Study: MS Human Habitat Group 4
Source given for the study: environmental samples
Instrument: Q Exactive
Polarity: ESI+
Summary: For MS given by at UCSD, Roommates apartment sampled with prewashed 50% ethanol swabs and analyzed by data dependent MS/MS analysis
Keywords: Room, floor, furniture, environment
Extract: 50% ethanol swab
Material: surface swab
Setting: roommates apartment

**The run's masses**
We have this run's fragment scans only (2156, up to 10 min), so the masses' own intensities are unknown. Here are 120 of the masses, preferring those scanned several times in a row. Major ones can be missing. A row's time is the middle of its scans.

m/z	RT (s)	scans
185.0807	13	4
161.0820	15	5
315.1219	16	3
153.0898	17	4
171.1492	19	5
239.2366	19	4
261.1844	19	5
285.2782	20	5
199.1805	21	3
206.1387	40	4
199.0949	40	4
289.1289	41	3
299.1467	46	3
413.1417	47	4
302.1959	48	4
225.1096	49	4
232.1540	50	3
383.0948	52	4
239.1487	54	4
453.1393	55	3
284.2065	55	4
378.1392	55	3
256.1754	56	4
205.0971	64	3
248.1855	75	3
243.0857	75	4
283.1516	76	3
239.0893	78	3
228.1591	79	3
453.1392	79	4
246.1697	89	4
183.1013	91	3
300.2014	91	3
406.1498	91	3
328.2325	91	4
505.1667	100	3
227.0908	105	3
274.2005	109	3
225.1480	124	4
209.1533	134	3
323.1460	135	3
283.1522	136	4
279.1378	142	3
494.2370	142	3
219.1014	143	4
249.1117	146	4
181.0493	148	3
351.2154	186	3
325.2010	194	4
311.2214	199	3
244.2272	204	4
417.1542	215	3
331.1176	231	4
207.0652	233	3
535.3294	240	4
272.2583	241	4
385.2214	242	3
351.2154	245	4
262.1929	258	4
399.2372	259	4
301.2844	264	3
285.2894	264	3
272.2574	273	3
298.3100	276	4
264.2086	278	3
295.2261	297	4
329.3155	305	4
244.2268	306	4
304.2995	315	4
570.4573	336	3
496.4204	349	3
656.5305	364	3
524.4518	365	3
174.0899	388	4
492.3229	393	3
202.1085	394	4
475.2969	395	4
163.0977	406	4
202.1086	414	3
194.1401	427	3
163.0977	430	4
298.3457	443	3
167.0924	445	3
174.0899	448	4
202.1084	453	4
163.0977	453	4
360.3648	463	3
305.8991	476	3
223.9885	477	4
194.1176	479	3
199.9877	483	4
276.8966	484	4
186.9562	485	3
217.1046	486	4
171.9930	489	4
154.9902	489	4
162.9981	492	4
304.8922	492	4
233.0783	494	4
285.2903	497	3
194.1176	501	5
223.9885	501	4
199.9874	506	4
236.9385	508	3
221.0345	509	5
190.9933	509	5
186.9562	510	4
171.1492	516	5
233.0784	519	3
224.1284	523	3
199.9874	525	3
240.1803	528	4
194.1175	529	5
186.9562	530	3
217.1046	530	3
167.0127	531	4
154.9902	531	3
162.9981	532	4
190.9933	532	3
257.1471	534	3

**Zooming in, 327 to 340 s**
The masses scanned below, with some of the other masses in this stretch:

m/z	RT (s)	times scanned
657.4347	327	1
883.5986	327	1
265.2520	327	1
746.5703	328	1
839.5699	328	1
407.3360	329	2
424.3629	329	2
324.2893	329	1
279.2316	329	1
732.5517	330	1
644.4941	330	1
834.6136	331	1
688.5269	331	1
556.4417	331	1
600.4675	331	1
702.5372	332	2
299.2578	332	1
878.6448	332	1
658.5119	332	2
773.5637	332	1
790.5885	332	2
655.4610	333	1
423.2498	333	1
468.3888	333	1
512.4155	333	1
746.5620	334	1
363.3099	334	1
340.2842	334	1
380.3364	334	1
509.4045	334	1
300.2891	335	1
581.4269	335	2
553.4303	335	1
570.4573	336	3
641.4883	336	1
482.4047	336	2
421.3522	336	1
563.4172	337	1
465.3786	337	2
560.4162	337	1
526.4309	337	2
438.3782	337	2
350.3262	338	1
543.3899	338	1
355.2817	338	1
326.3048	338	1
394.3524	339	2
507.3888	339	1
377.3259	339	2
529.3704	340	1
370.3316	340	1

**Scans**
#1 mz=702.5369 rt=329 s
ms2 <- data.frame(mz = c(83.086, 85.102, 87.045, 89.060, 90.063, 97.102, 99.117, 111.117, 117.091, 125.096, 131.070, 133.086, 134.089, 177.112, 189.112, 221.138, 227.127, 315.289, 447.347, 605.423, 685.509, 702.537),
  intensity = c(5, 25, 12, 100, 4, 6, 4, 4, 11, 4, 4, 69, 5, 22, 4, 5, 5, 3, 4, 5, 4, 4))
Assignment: C35H76NO12+; most likely C35H72O12 as [M+NH4]+. No structure assigned.
Chance of each structure for C35H72O12 [M+NH4]+:
  CCCCCCCCCCCCCOCCOCCOCCOCCOCCOCCOCCOCCOCCOCCOCCO 0.47
  CC(C)CCCCCCCCCCOCCOCCOCCOCCOCCOCCOCCOCCOCCOCCOCCO 0.04
  not listed 0.49
Fragment ions:
  83.086 C6H11+
  85.102 C6H13+
  87.045 C4H7O2+
  89.060 C4H9O2+
  97.102 C7H13+
  111.117 C8H15+
  117.091 C6H13O2+
  131.070 C6H11O3+
  133.086 C6H13O3+
  177.112 C8H17O4+
  221.138 C10H21O5+
  227.127 C12H19O4+
  685.509 C35H73O12+ (NH3 lost)
  702.537 precursor

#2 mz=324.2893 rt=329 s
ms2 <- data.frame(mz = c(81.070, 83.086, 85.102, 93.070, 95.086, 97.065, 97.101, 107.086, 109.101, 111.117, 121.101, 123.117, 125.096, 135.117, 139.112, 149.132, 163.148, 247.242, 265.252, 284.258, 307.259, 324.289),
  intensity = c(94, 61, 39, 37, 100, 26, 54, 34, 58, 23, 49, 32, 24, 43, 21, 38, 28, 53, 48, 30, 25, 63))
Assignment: The ion is C20H38NO2+.
Fragment ions:
  81.070 C6H9+
  83.086 C6H11+
  85.102 C6H13+
  93.070 C7H9+
  95.086 C7H11+
  97.065 C6H9O+
  97.101 C7H13+
  107.086 C8H11+
  109.101 C8H13+
  111.117 C8H15+
  121.101 C9H13+
  123.117 C9H15+
  135.117 C10H15+
  139.112 C9H15O+
  149.132 C11H17+
  163.148 C12H19+
  247.242 C18H31+ (C2H7NO2 lost)
  265.252 C18H33O+ (C2H5NO lost)
  284.258 C17H34NO2+ (C3H4 lost)
  324.289 precursor

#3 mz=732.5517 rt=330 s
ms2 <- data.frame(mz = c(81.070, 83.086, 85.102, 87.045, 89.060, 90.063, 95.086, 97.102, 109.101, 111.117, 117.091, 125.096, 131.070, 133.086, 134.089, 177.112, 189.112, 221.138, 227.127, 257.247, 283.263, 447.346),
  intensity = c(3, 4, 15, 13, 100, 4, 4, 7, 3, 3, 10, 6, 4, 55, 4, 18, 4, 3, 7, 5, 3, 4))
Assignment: Candidate ion formulas, none certain: C40H79NO8P+, score 0.87. The first would be C40H78NO8P as [M+H]+. Assuming C40H79NO8P+: fragment formulas: 257.247 C16H33O2+, 227.127 C12H19O4+, 189.112 C9H17O4+, 117.091 C6H13O2+, 97.102 C7H13+, 87.045 C4H7O2+, 85.102 C6H13+, 83.086 C6H11+. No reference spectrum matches.

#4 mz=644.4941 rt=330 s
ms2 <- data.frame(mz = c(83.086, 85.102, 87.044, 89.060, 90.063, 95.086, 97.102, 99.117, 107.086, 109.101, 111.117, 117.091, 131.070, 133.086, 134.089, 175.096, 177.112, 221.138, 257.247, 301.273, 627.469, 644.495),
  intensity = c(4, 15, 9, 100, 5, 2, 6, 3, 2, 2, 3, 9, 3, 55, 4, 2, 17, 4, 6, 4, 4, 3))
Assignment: [M+NH4]+ of C32H66O11; a weak lead is CCCCCCCCCCCCOCCOCCOCCOCCOCCOCCOCCOCCOCCOCCO or something close to it. Class: Organooxygen compounds.
Fragment ions:
  85.102 C6H13+
  87.044 C4H7O2+
  89.060 C4H9O2+
  97.102 C7H13+
  117.091 C6H13O2+
  133.086 C6H13O3+
  177.112 C8H17O4+
  221.138 C10H21O5+
  257.247 C16H33O2+
  301.273 C18H37O3+
  627.469 C32H67O11+ (NH3 lost)
  644.495 precursor

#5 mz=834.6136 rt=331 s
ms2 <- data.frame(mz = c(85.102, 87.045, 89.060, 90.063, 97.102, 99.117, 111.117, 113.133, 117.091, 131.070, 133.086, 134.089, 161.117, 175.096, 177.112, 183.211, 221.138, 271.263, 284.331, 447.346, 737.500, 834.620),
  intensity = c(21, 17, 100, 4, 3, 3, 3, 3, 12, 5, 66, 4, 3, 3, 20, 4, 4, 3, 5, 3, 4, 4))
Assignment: [M+NH4]+ of C41H84O15; a weak lead is CCCCCCCCCCCCCOCCOCCOCCOCCOCCOCCOCCOCCOCCOCCOCCOCCOCCOCCO or something close to it. Class: Organooxygen compounds.
Chance of each structure for C41H84O15 [M+NH4]+:
  CCCCCCCCCCCCCOCCOCCOCCOCCOCCOCCOCCOCCOCCOCCOCCOCCOCCOCCO 0.37
  CC(C)CCCCCCCCCCOCCOCCOCCOCCOCCOCCOCCOCCOCCOCCOCCOCCOCCOCCO 0.05
  not listed 0.58
Fragment ions:
  85.102 C6H13+
  87.045 C4H7O2+
  89.060 C4H9O2+
  117.091 C6H13O2+
  131.070 C6H11O3+
  133.086 C6H13O3+
  177.112 C8H17O4+
  221.138 C10H21O5+
  284.331 C19H42N+
  834.620 precursor

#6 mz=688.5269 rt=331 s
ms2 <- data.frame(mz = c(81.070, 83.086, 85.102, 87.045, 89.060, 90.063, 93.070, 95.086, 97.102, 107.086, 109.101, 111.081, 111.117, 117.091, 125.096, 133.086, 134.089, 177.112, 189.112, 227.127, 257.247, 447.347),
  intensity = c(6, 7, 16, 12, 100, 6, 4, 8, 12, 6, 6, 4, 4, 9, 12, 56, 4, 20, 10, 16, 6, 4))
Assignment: Small ions: 133.086 C6H13O3+, 117.091 C6H13O2+, 109.101 C8H13+, 107.086 C8H11+, 97.102 C7H13+, 95.086 C7H11+, 89.060 C4H9O2+, 87.045 C4H7O2+, 85.102 C6H13+, 83.086 C6H11+, 81.070 C6H9+. No confident formula. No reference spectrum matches.

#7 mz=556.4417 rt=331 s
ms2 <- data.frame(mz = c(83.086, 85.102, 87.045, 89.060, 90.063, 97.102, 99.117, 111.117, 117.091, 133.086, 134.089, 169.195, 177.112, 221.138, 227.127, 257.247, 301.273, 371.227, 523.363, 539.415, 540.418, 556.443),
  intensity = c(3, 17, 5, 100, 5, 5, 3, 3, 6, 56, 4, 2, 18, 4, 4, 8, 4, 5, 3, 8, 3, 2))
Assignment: [M+NH4]+ of C28H58O9; a weak lead is Octaethylene glycol monododecyl ether, CCCCCCCCCCCCOCCOCCOCCOCCOCCOCCOCCOCCO or something close to it. Class: Organooxygen compounds.
Fragment ions:
  85.102 C6H13+
  87.045 C4H7O2+
  89.060 C4H9O2+
  97.102 C7H13+
  117.091 C6H13O2+
  133.086 C6H13O3+
  177.112 C8H17O4+
  257.247 C16H33O2+
  301.273 C18H37O3+
  371.227 C16H35O9+
  539.415 C28H59O9+ (NH3 lost)
  556.443 precursor

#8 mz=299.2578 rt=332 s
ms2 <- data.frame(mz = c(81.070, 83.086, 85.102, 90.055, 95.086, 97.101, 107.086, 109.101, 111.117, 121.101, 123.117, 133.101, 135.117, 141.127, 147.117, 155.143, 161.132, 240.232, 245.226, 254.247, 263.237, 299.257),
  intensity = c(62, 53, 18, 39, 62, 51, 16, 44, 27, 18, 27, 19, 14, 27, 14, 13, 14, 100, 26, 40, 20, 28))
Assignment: C18H35O3+; most likely C18H34O3 as [M+H]+. No structure assigned.
Chance of each structure for C18H34O3 [M+H]+:
  FA 18:1+1O, CCCCCCCCC1OC1CCCCCCCC(=O)O 0.30
  10-Oxooctadecanoic acid, CCCCCCCCC(=O)CCCCCCCCC(=O)O 0.05
  12-Oxooctadecanoic acid, CCCCCCC(=O)CCCCCCCCCCC(=O)O 0.04
  not listed 0.61
Fragment ions:
  81.070 C6H9+
  83.086 C6H11+
  85.102 C6H13+
  95.086 C7H11+
  97.101 C7H13+
  107.086 C8H11+
  109.101 C8H13+
  111.117 C8H15+
  121.101 C9H13+
  123.117 C9H15+
  133.101 C10H13+
  135.117 C10H15+
  141.127 C9H17O+
  147.117 C11H15+
  155.143 C10H19O+
  161.132 C12H17+
  245.226 C18H29+ (3 H2O lost)
  263.237 C18H31O+ (2 H2O lost)
  299.257 precursor

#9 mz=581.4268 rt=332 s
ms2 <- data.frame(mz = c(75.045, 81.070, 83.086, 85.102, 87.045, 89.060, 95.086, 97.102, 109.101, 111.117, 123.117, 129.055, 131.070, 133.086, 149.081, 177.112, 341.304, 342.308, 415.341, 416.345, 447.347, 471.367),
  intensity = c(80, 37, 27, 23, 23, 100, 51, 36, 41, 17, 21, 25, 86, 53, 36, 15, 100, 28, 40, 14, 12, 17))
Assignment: Small ions: 149.081 C6H13O4+, 133.086 C6H13O3+, 131.070 C6H11O3+, 129.055 C6H9O3+, 123.117 C9H15+, 111.117 C8H15+, 109.101 C8H13+, 97.102 C7H13+, 95.086 C7H11+, 89.060 C4H9O2+, 87.045 C4H7O2+, 85.102 C6H13+, 83.086 C6H11+, 81.070 C6H9+, 75.045 C3H7O2+. Candidate ion formulas, none certain: C30H61O10+, score 0.33. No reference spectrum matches.

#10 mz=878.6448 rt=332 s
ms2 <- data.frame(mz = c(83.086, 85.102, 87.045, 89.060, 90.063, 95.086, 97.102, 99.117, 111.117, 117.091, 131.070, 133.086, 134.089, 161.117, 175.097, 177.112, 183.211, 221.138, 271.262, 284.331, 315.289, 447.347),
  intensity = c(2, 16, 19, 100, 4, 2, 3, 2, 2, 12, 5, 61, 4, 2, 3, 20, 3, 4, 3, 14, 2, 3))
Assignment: C43H92NO16+; most likely C43H88O16 as [M+NH4]+. No structure assigned.
Chance of each structure for C43H88O16 [M+NH4]+:
  CCCCCCCCCCCCCOCCOCCOCCOCCOCCOCCOCCOCCOCCOCCOCCOCCOCCOCCOCCO 0.36
  CC(C)CCCCCCCCCCOCCOCCOCCOCCOCCOCCOCCOCCOCCOCCOCCOCCOCCOCCOCCO 0.07
  not listed 0.57
Fragment ions:
  85.102 C6H13+
  87.045 C4H7O2+
  89.060 C4H9O2+
  117.091 C6H13O2+
  131.070 C6H11O3+
  133.086 C6H13O3+
  177.112 C8H17O4+
  221.138 C10H21O5+
  284.331 C19H42N+

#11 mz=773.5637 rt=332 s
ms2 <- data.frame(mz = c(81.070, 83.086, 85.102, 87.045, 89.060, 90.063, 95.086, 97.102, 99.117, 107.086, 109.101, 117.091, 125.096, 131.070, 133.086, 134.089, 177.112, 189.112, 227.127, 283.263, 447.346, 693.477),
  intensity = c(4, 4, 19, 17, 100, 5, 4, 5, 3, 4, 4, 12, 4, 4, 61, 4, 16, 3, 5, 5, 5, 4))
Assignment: Small ions: 133.086 C6H13O3+, 117.091 C6H13O2+, 97.102 C7H13+, 89.060 C4H9O2+, 87.045 C4H7O2+, 85.102 C6H13+. No confident formula. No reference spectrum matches.

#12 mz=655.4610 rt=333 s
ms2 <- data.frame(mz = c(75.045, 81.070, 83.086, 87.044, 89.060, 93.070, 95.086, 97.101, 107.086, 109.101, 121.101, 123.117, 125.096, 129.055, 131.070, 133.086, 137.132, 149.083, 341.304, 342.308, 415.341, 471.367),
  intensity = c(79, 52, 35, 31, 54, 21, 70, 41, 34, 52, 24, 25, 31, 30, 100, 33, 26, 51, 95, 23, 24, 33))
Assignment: [M+H]+ of C33H66O12; a weak lead is CCCCCCCCCCCCCCCCCC(=O)OCC(O)COCC(O)COCC(O)COCC(O)COCC(O)CO or something close to it. Class: Glycerolipids.
Chance of each structure for C33H66O12 [M+H]+:
  CCCCCCCCCCCCCCCCCC(=O)OCC(O)COCC(O)COCC(O)COCC(O)COCC(O)CO 0.32
  CC(C)CCCCCCCCCCCCCCC(=O)OCC(O)COCC(O)COCC(O)COCC(O)COCC(O)CO (in silico) 0.03
  not listed 0.65
Fragment ions:
  75.045 C3H7O2+
  81.070 C6H9+
  83.086 C6H11+
  87.044 C4H7O2+
  89.060 C4H9O2+
  93.070 C7H9+
  95.086 C7H11+
  97.101 C7H13+
  107.086 C8H11+
  109.101 C8H13+
  121.101 C9H13+
  123.117 C9H15+
  129.055 C6H9O3+
  131.070 C6H11O3+
  133.086 C6H13O3+
  137.132 C10H17+
  341.304 C21H41O3+
  415.341 C24H47O5+

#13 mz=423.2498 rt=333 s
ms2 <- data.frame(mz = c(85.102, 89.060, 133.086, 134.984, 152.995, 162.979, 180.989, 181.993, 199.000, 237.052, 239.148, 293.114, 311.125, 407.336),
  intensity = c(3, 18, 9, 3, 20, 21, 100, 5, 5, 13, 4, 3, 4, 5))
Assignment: Tentatively dibutyl 2-dibutoxyphosphorylbutanedioate, CCCCOC(=O)CC(C(=O)OCCCC)P(=O)(OCCCC)OCCCC (C20H39O7P, [M+H]+).
Chance of each structure for C20H39O7P [M+H]+:
  dibutyl 2-dibutoxyphosphorylbutanedioate, CCCCOC(=O)CC(C(=O)OCCCC)P(=O)(OCCCC)OCCCC 0.54
  not listed 0.46
Fragment ions:
  89.060 C4H9O2+
  133.086 C6H13O3+
  152.995 C3H6O5P+
  162.979 C4H4O5P+
  180.989 C4H6O6P+
  199.000 C4H8O7P+
  237.052 C8H14O6P+

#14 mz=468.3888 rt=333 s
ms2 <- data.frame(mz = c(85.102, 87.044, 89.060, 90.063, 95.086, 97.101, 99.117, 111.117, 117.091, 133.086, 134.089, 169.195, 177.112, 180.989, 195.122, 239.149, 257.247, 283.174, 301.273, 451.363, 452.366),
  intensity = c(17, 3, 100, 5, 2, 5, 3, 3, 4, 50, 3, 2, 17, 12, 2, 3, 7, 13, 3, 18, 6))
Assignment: C24H54NO7+; most likely C24H50O7 as [M+NH4]+. No structure assigned. Class: Organooxygen compounds.
Chance of each structure for C24H50O7 [M+NH4]+:
  Hexaethylene glycol monododecyl ether, CCCCCCCCCCCCOCCOCCOCCOCCOCCOCCO 0.38
  CCCCCCCCCCC(C)OCCOCCOCCOCCOCCOCCO (in silico) 0.05
  not listed 0.57
Fragment ions:
  85.102 C6H13+
  97.101 C7H13+
  257.247 C16H33O2+
  283.174 C12H27O7+
  451.363 C24H51O7+ (NH3 lost)

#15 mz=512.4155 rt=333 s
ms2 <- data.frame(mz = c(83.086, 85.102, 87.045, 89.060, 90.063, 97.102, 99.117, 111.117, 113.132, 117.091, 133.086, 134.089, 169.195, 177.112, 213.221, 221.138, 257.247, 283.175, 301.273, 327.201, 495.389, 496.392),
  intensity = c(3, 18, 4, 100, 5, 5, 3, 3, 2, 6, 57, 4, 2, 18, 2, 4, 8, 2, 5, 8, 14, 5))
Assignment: Likely Dodecylheptaglycol, CCCCCCCCCCCCOCCOCCOCCOCCOCCOCCOCCO or a close isomer (C26H54O8, [M+NH4]+). Class: Organooxygen compounds.
Fragment ions:
  85.102 C6H13+
  89.060 C4H9O2+
  97.102 C7H13+
  117.091 C6H13O2+
  133.086 C6H13O3+
  177.112 C8H17O4+
  257.247 C16H33O2+
  327.201 C14H31O8+
  495.389 C26H55O8+ (NH3 lost)

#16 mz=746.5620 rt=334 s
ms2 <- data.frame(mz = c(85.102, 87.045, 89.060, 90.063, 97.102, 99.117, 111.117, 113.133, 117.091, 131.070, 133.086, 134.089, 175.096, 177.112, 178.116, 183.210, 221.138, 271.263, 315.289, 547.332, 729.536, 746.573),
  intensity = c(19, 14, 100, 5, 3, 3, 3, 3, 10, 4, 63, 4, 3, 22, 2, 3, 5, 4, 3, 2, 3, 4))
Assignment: [M+NH4]+ of C37H76O13; a weak lead is CCCCCCCCCCCCCOCCOCCOCCOCCOCCOCCOCCOCCOCCOCCOCCOCCO or something close to it.
Chance of each structure for C37H76O13 [M+NH4]+:
  CCCCCCCCCCCCCOCCOCCOCCOCCOCCOCCOCCOCCOCCOCCOCCOCCO 0.37
  CC(C)CCCCCCCCCCOCCOCCOCCOCCOCCOCCOCCOCCOCCOCCOCCOCCO 0.04
  not listed 0.59
Fragment ions:
  85.102 C6H13+
  87.045 C4H7O2+
  89.060 C4H9O2+
  117.091 C6H13O2+
  131.070 C6H11O3+
  133.086 C6H13O3+
  177.112 C8H17O4+
  221.138 C10H21O5+

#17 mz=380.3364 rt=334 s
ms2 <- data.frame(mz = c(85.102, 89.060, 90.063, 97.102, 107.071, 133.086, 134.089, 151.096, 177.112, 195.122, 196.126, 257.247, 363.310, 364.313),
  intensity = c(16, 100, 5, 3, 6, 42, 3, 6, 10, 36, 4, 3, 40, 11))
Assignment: Likely 3,6,9,12-Tetraoxatetracosan-1-ol, CCCCCCCCCCCCOCCOCCOCCOCCO or a close isomer (C20H42O5, [M+NH4]+). Class: Organooxygen compounds.
Fragment ions:
  85.102 C6H13+
  107.071 C4H11O3+
  151.096 C6H15O4+
  195.122 C8H19O5+
  363.310 C20H43O5+ (NH3 lost)

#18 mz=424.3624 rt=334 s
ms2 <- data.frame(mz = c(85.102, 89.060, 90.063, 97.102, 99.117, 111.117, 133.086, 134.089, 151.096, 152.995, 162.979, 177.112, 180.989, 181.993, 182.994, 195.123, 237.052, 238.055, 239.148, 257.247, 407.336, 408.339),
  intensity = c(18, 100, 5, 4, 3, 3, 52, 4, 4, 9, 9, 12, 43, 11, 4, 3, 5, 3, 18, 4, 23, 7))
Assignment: [M+NH4]+ of C22H46O6; a weak lead is Laureth-5, CCCCCCCCCCCCOCCOCCOCCOCCOCCO or something close to it. Class: Organooxygen compounds.
Fragment ions:
  85.102 C6H13+
  239.148 C10H23O6+
  407.336 C22H47O6+ (NH3 lost)

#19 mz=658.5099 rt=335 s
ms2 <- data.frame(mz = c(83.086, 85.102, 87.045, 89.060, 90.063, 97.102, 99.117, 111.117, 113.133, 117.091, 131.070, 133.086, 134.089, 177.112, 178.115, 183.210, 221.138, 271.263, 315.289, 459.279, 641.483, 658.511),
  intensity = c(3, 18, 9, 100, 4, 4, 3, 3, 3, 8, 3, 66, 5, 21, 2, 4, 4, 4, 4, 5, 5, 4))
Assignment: [M+NH4]+ of C33H68O11; a weak lead is C13-Alcohol-10-ethoxylate, CCCCCCCCCCCCCOCCOCCOCCOCCOCCOCCOCCOCCOCCOCCO or something close to it. Class: Organooxygen compounds.
Chance of each structure for C33H68O11 [M+NH4]+:
  C13-Alcohol-10-ethoxylate, CCCCCCCCCCCCCOCCOCCOCCOCCOCCOCCOCCOCCOCCOCCO 0.41
  CC(C)CCCCCCCCCCOCCOCCOCCOCCOCCOCCOCCOCCOCCOCCO 0.05
  not listed 0.54
Fragment ions:
  85.102 C6H13+
  87.045 C4H7O2+
  89.060 C4H9O2+
  117.091 C6H13O2+
  133.086 C6H13O3+
  177.112 C8H17O4+
  221.138 C10H21O5+
  459.279 C20H43O11+
  641.483 C33H69O11+ (NH3 lost)
  658.511 precursor

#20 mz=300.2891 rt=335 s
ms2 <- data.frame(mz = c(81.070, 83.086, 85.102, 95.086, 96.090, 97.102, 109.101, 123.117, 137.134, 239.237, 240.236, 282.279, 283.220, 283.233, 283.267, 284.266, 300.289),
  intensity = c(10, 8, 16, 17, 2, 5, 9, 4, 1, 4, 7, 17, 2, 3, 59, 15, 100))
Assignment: The ion is C18H38NO2+.

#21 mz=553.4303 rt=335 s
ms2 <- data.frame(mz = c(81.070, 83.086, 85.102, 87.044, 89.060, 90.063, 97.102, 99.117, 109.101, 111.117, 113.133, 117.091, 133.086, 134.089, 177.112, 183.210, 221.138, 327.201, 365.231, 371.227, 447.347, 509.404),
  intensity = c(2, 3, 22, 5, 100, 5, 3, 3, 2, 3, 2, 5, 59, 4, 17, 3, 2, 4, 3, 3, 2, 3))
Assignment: C29H61O9+; most likely C29H60O9 as [M+H]+. No structure assigned. Class: Organooxygen compounds.
Chance of each structure for C29H60O9 [M+H]+:
  CCCCCCCCCCCCCOCCOCCOCCOCCOCCOCCOCCOCCO 0.28
  not listed 0.72
Fragment ions:
  85.102 C6H13+
  87.044 C4H7O2+
  89.060 C4H9O2+
  117.091 C6H13O2+
  133.086 C6H13O3+
  177.112 C8H17O4+

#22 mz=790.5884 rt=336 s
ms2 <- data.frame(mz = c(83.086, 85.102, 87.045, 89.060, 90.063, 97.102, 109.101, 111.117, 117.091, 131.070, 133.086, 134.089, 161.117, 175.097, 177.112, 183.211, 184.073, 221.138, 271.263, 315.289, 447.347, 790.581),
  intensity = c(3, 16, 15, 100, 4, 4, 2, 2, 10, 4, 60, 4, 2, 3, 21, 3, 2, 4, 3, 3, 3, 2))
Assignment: C39H84NO14+; most likely C39H80O14 as [M+NH4]+. No structure assigned.
Chance of each structure for C39H80O14 [M+NH4]+:
  CCCCCCCCCCCCCOCCOCCOCCOCCOCCOCCOCCOCCOCCOCCOCCOCCOCCO 0.45
  CC(C)CCCCCCCCCCOCCOCCOCCOCCOCCOCCOCCOCCOCCOCCOCCOCCOCCO 0.05
  not listed 0.50
Fragment ions:
  85.102 C6H13+
  87.045 C4H7O2+
  89.060 C4H9O2+
  117.091 C6H13O2+
  133.086 C6H13O3+
  177.112 C8H17O4+
  221.138 C10H21O5+
  790.581 precursor

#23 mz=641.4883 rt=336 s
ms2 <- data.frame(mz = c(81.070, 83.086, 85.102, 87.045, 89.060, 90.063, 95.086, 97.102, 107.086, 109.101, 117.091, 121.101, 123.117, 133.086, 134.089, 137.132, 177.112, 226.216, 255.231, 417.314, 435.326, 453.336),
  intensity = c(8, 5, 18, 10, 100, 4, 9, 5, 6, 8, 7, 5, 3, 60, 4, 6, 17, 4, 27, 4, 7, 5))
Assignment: Small ions: 137.132 C10H17+, 133.086 C6H13O3+, 117.091 C6H13O2+, 109.101 C8H13+, 107.086 C8H11+, 95.086 C7H11+, 89.060 C4H9O2+, 87.045 C4H7O2+, 85.102 C6H13+, 81.070 C6H9+. No confident formula. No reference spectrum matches.

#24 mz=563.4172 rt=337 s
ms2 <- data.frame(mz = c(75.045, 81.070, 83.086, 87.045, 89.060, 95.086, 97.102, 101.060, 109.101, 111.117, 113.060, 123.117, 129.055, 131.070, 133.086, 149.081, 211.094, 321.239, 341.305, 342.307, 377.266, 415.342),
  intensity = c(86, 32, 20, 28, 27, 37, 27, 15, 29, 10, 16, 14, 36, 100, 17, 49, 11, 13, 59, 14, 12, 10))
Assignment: C30H59O9+; most likely C30H58O9 as [M+H]+. No structure assigned.
Fragment ions:
  75.045 C3H7O2+
  81.070 C6H9+
  83.086 C6H11+
  87.045 C4H7O2+
  89.060 C4H9O2+
  95.086 C7H11+
  97.102 C7H13+
  101.060 C5H9O2+
  109.101 C8H13+
  111.117 C8H15+
  113.060 C6H9O2+
  123.117 C9H15+
  129.055 C6H9O3+
  131.070 C6H11O3+
  133.086 C6H13O3+
  149.081 C6H13O4+
  341.305 C21H41O3+
  415.342 C24H47O5+

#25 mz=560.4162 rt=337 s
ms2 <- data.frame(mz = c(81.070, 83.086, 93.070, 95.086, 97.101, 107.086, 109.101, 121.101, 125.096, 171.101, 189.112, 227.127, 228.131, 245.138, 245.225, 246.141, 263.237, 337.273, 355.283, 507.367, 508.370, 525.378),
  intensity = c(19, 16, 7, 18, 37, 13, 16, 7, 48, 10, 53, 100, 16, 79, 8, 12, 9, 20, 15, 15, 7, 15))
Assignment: Ion formula probably C30H58NO8+.
Fragment ions:
  81.070 C6H9+
  83.086 C6H11+
  93.070 C7H9+
  95.086 C7H11+
  97.101 C7H13+
  107.086 C8H11+
  109.101 C8H13+
  121.101 C9H13+
  171.101 C9H15O3+
  189.112 C9H17O4+
  227.127 C12H19O4+
  245.138 C12H21O5+
  245.225 C18H29+
  263.237 C18H31O+
  337.273 C21H37O3+
  355.283 C21H39O4+
  507.367 C30H51O6+ (2 H2O + NH3 lost)
  525.378 C30H53O7+ (H2O + NH3 lost)

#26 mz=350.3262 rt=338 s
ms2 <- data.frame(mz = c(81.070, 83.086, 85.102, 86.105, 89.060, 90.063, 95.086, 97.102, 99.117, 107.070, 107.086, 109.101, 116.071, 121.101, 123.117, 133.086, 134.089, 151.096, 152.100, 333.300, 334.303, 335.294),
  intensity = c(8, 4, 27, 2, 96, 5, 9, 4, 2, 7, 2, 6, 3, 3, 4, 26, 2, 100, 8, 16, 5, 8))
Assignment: [M+NH4]+ of C19H40O4; a weak lead is 2-[2-(2-tridecoxyethoxy)ethoxy]ethanol, CCCCCCCCCCCCCOCCOCCOCCO or something close to it. Class: Organooxygen compounds.
Fragment ions:
  81.070 C6H9+
  85.102 C6H13+
  95.086 C7H11+
  107.070 C4H11O3+
  109.101 C8H13+
  151.096 C6H15O4+
  333.300 C19H41O4+ (NH3 lost)

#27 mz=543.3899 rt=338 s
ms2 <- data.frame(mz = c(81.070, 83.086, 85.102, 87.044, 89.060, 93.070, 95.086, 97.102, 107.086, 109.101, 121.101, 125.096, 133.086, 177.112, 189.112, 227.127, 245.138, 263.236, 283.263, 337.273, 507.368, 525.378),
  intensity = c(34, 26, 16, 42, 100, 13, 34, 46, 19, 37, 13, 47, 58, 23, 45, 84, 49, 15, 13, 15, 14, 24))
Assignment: Ion formula probably C30H55O8+. Another ion of the same compound would help confirm this.
Fragment ions:
  81.070 C6H9+
  83.086 C6H11+
  85.102 C6H13+
  87.044 C4H7O2+
  93.070 C7H9+
  95.086 C7H11+
  97.102 C7H13+
  107.086 C8H11+
  109.101 C8H13+
  121.101 C9H13+
  189.112 C9H17O4+
  227.127 C12H19O4+
  245.138 C12H21O5+
  263.236 C18H31O+
  283.263 C18H35O2+
  337.273 C21H37O3+
  507.368 C30H51O6+ (2 H2O lost)
  525.378 C30H53O7+ (H2O lost)

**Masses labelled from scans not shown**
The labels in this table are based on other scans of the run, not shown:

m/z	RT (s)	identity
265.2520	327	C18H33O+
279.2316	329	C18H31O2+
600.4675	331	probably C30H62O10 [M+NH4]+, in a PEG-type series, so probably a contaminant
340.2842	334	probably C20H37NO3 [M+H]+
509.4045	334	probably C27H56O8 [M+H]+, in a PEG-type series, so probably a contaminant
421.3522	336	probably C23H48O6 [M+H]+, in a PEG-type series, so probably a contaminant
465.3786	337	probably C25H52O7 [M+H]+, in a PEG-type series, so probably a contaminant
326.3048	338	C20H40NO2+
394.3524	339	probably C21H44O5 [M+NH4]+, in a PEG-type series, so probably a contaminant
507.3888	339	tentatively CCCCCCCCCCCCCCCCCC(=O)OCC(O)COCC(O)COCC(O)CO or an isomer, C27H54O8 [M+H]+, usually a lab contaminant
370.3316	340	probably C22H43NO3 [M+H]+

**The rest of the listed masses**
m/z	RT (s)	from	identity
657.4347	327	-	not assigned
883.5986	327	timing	probably [M+Na]+ of the molecule that gives 878.6448 (C43H88O16)
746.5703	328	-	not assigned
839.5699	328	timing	probably [M+Na]+ of the molecule that gives 834.6136 (C41H84O15), usually a lab contaminant
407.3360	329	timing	probably [M+H]+ of the molecule that gives 424.3629 (tentatively Laureth-5 or an isomer), usually a lab contaminant
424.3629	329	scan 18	tentatively Laureth-5 or an isomer, C22H46O6 [M+NH4]+, usually a lab contaminant
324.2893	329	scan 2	C20H38NO2+
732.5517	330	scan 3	not assigned
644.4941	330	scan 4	tentatively CCCCCCCCCCCCOCCOCCOCCOCCOCCOCCOCCOCCOCCOCCO or an isomer, C32H66O11 [M+NH4]+, usually a lab contaminant
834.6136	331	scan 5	tentatively CCCCCCCCCCCCCOCCOCCOCCOCCOCCOCCOCCOCCOCCOCCOCCOCCOCCOCCO or an isomer, C41H84O15 [M+NH4]+, usually a lab contaminant
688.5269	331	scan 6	not assigned
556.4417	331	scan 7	tentatively Octaethylene glycol monododecyl ether or an isomer, C28H58O9 [M+NH4]+, usually a lab contaminant
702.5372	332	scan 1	probably C35H72O12 [M+NH4]+
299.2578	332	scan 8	probably C18H34O3 [M+H]+
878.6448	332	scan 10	probably C43H88O16 [M+NH4]+
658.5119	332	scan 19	tentatively C13-Alcohol-10-ethoxylate or an isomer, C33H68O11 [M+NH4]+, usually a lab contaminant
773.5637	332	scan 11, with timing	probably [M+H]+ of the molecule that gives 790.5885 (C39H80O14)
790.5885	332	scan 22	probably C39H80O14 [M+NH4]+
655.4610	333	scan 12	tentatively CCCCCCCCCCCCCCCCCC(=O)OCC(O)COCC(O)COCC(O)COCC(O)COCC(O)CO or an isomer, C33H66O12 [M+H]+, usually a lab contaminant
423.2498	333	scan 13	tentatively dibutyl 2-dibutoxyphosphorylbutanedioate, C20H39O7P [M+H]+, usually a lab contaminant
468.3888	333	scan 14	probably C24H50O7 [M+NH4]+, in a PEG-type series, so probably a contaminant
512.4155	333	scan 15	likely Dodecylheptaglycol or an isomer, C26H54O8 [M+NH4]+, usually a lab contaminant
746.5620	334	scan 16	tentatively CCCCCCCCCCCCCOCCOCCOCCOCCOCCOCCOCCOCCOCCOCCOCCOCCO or an isomer, C37H76O13 [M+NH4]+, usually a lab contaminant
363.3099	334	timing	probably [M+H]+ of the molecule that gives 380.3364 (likely 3,6,9,12-Tetraoxatetracosan-1-ol or an isomer), usually a lab contaminant
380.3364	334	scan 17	likely 3,6,9,12-Tetraoxatetracosan-1-ol or an isomer, C20H42O5 [M+NH4]+, usually a lab contaminant
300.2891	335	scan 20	probably C18H38NO2+
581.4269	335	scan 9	not assigned
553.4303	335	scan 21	probably C29H60O9 [M+H]+, in a PEG-type series, so probably a contaminant
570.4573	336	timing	probably [M+NH4]+ of the molecule that gives 553.4303 (C29H60O9), in a PEG-type series, so probably a contaminant
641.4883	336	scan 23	not assigned
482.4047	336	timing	probably [M+NH4]+ of the molecule that gives 465.3786 (C25H52O7), in a PEG-type series, so probably a contaminant
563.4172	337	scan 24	probably C30H58O9 [M+H]+
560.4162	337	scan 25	tentatively C30H58NO8+
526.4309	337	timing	probably [M+NH4]+ of the molecule that gives 509.4045 (C27H56O8), in a PEG-type series, so probably a contaminant
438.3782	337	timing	probably [M+NH4]+ of the molecule that gives 421.3522 (C23H48O6), in a PEG-type series, so probably a contaminant
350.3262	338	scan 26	tentatively 2-[2-(2-tridecoxyethoxy)ethoxy]ethanol or an isomer, C19H40O4 [M+NH4]+, usually a lab contaminant
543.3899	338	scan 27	tentatively C30H55O8+
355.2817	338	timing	probably [M+Na]+ of the molecule that gives 350.3262 (tentatively 2-[2-(2-tridecoxyethoxy)ethoxy]ethanol or an isomer), usually a lab contaminant
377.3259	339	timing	probably [M+H]+ of the molecule that gives 394.3524 (C21H44O5), in a PEG-type series, so probably a contaminant
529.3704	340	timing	probably [M+Na]+ of the molecule that gives 507.3888 (tentatively CCCCCCCCCCCCCCCCCC(=O)OCC(O)COCC(O)COCC(O)CO or an isomer), usually a lab contaminant

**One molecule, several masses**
- At 329 s, 2 masses probably come from one molecule, tentatively Laureth-5 or an isomer (C22H46O6), usually a lab contaminant: 424.3629 [M+NH4]+ and 407.3360 [M+H]+.
- At 331 s, 2 masses probably come from one molecule, tentatively CCCCCCCCCCCCCOCCOCCOCCOCCOCCOCCOCCOCCOCCOCCOCCOCCOCCOCCO or an isomer (C41H84O15), usually a lab contaminant: 834.6136 [M+NH4]+ and 839.5699 [M+Na]+.
- At 332 s, 2 masses probably come from one molecule, C43H88O16: 878.6448 [M+NH4]+ and 883.5986 [M+Na]+.
- At 332 s, 2 masses probably come from one molecule, C39H80O14: 790.5885 [M+NH4]+ and 773.5637 [M+H]+.
- At 334 s, 2 masses probably come from one molecule, likely 3,6,9,12-Tetraoxatetracosan-1-ol or an isomer (C20H42O5), usually a lab contaminant: 380.3364 [M+NH4]+ and 363.3099 [M+H]+.
- At 334 s, 2 masses probably come from one molecule, C27H56O8, in a PEG-type series, so probably a contaminant: 509.4045 [M+H]+ and 526.4309 [M+NH4]+.
- At 335 s, 2 masses probably come from one molecule, C29H60O9, in a PEG-type series, so probably a contaminant: 553.4303 [M+H]+ and 570.4573 [M+NH4]+.
- At 336 s, 2 masses probably come from one molecule, C23H48O6, in a PEG-type series, so probably a contaminant: 421.3522 [M+H]+ and 438.3782 [M+NH4]+.
- At 337 s, 2 masses probably come from one molecule, C25H52O7, in a PEG-type series, so probably a contaminant: 465.3786 [M+H]+ and 482.4047 [M+NH4]+.
- At 338 s, 2 masses probably come from one molecule, tentatively 2-[2-(2-tridecoxyethoxy)ethoxy]ethanol or an isomer (C19H40O4), usually a lab contaminant: 350.3262 [M+NH4]+ and 355.2817 [M+Na]+.
- At 339 s, 2 masses probably come from one molecule, C21H44O5, in a PEG-type series, so probably a contaminant: 394.3524 [M+NH4]+ and 377.3259 [M+H]+.
- At 339 s, 2 masses probably come from one molecule, tentatively CCCCCCCCCCCCCCCCCC(=O)OCC(O)COCC(O)COCC(O)CO or an isomer (C27H54O8), usually a lab contaminant: 507.3888 [M+H]+ and 529.3704 [M+Na]+.